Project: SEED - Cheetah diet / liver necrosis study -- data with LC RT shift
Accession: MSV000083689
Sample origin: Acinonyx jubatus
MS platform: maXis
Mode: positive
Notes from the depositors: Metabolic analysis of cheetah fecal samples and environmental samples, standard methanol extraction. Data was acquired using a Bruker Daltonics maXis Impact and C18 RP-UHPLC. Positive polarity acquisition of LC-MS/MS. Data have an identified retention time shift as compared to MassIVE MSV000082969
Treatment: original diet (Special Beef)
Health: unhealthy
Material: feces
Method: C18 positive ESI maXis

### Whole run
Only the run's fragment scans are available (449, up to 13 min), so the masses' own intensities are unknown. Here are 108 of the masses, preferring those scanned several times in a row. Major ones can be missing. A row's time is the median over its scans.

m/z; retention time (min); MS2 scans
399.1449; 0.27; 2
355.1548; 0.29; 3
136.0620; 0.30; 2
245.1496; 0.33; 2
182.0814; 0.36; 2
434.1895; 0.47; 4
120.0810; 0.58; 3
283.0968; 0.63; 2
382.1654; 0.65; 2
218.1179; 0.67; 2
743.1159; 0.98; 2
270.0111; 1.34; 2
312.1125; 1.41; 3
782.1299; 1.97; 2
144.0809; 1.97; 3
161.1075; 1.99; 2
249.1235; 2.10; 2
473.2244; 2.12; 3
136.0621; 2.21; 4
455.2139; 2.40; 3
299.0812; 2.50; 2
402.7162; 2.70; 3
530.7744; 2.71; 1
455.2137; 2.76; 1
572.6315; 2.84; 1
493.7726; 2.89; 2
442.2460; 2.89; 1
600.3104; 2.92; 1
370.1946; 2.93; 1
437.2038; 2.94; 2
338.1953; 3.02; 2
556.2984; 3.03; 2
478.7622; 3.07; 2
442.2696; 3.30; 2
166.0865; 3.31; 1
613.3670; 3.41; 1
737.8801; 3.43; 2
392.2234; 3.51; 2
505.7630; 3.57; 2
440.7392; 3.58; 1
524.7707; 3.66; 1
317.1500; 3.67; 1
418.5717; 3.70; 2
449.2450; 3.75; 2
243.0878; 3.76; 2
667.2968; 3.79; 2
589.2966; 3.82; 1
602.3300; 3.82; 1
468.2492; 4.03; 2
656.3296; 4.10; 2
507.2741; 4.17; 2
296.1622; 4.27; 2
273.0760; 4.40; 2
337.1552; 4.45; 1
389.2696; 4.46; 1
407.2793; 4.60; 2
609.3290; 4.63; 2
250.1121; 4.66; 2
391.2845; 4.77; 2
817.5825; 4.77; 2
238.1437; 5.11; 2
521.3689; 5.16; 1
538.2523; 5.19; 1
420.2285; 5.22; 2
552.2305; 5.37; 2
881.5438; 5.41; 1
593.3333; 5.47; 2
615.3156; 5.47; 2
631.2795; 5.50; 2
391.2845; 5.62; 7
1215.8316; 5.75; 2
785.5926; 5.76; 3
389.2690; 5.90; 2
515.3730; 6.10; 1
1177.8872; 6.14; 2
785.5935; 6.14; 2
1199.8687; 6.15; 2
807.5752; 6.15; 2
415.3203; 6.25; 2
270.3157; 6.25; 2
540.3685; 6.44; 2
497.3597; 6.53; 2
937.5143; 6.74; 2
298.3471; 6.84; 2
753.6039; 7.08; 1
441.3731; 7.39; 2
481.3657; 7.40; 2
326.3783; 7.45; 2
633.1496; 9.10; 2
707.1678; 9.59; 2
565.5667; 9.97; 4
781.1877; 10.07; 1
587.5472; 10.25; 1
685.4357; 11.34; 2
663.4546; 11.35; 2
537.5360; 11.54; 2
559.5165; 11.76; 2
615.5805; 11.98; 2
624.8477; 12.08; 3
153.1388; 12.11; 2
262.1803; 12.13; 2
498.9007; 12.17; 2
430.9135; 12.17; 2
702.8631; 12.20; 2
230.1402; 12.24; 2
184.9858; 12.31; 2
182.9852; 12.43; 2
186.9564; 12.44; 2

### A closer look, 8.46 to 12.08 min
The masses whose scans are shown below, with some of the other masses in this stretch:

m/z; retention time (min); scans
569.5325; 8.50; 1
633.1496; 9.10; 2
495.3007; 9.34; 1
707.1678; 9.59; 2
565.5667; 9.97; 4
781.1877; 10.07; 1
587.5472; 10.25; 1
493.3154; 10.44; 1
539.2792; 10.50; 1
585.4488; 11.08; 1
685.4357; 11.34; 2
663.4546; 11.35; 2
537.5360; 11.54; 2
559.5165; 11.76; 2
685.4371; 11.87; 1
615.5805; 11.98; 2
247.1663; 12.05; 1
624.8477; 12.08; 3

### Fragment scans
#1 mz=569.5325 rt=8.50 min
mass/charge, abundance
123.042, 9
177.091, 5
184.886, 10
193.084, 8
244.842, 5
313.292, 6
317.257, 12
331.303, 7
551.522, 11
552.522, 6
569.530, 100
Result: Reads as inorganic or metal-containing ion. A better scan would help confirm this. Confidence 0.78.

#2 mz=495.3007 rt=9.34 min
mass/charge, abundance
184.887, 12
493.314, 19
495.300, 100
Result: Ion formula probably C33H39N2O2+. A better scan would help confirm this.

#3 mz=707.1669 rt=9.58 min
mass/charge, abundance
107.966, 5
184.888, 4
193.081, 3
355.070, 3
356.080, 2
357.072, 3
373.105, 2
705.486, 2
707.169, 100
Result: Reads as siloxane background ion. A better scan would help confirm this. Confidence 0.93.

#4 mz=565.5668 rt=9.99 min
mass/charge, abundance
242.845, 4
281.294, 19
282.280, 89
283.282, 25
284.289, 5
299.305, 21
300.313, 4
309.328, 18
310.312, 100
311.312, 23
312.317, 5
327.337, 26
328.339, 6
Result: [M+H]+ of C36H72N2O2; probably N-[2-(hexadecanoylamino)ethyl]octadecanamide, CCCCCCCCCCCCCCCCCC(=O)NCCNC(=O)CCCCCCCCCCCCCCC or a near isomer. Confidence 0.73. Class: Fatty Acyls.
Fragment ions: 282.280 C18H36NO+ | 310.312 C20H40NO+ | 327.337 C20H43N2O+

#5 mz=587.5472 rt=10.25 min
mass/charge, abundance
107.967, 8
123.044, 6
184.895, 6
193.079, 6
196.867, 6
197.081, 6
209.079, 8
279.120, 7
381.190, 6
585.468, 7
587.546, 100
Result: The ion is C36H72N2NaO2+. Another ion of the same compound would help confirm this.

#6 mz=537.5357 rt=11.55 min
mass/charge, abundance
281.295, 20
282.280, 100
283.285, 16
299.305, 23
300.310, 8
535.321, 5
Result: Ion C34H69N2O2+, likely [M+H]+ of C34H68N2O2; structure open. A better scan would help confirm this. Confidence 0.73.
Candidates for C34H68N2O2 [M+H]+, with the chance of each: N-[2-(hexadecanoylamino)ethyl]hexadecanamide, CCCCCCCCCCCCCCCC(=O)NCCNC(=O)CCCCCCCCCCCCCCC, p=32% | 2-hexyl-N-[2-(2-hexyldecanoylamino)ethyl]decanamide, CCCCCCCCC(CCCCCC)C(=O)NCCNC(=O)C(CCCCCC)CCCCCCCC, p=5% | not listed, p=63%
Fragment ions: 281.295 C18H37N2+ | 282.280 C18H36NO+ | 299.305 C18H39N2O+

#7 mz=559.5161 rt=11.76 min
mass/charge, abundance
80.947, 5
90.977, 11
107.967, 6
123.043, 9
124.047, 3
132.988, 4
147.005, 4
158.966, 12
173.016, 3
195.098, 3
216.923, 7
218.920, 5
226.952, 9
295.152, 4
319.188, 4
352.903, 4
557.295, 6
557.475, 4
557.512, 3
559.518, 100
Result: Reads as inorganic or metal-containing ion. A better scan would help confirm this. Confidence 0.76.

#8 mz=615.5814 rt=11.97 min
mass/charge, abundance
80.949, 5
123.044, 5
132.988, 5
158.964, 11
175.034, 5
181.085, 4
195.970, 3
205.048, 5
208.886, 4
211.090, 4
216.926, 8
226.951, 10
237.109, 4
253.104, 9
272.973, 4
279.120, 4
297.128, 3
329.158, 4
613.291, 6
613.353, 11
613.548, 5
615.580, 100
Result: Reads as inorganic or metal-containing ion. A better scan would help confirm this. Confidence 0.78.

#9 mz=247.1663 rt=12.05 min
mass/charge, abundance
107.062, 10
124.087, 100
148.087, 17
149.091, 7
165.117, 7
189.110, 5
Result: Ion formula probably C12H19N6+. Confidence 0.74.
Fragment ions: 124.087 C6H10N3+ | 148.087 C8H10N3+ loss of C4H9N3

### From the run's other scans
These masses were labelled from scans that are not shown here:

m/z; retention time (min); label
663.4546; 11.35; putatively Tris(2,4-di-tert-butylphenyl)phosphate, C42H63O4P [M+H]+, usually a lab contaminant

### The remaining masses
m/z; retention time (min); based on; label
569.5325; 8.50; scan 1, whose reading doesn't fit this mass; not assigned
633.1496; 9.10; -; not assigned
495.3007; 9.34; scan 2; tentatively C33H39N2O2+
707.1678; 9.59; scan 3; probably a siloxane background ion
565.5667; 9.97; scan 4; likely N-[2-(hexadecanoylamino)ethyl]octadecanamide or an isomer, C36H72N2O2 [M+H]+, usually a lab contaminant
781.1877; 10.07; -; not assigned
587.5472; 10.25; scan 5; probably C36H72N2NaO2+
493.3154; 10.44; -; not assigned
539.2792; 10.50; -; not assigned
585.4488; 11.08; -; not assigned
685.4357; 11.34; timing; probably [M+Na]+ of the molecule that gives 663.4546 (putatively Tris(2,4-di-tert-butylphenyl)phosphate), usually a lab contaminant
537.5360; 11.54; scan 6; probably C34H68N2O2 [M+H]+
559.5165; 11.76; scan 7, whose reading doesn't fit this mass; not assigned
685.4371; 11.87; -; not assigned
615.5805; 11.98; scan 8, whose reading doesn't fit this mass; not assigned
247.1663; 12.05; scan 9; tentatively C12H19N6+
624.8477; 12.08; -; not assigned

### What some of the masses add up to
- At 11.35 min, 2 masses probably come from one molecule, putatively Tris(2,4-di-tert-butylphenyl)phosphate (C42H63O4P), usually a lab contaminant: 663.4546 [M+H]+ and 685.4357 [M+Na]+.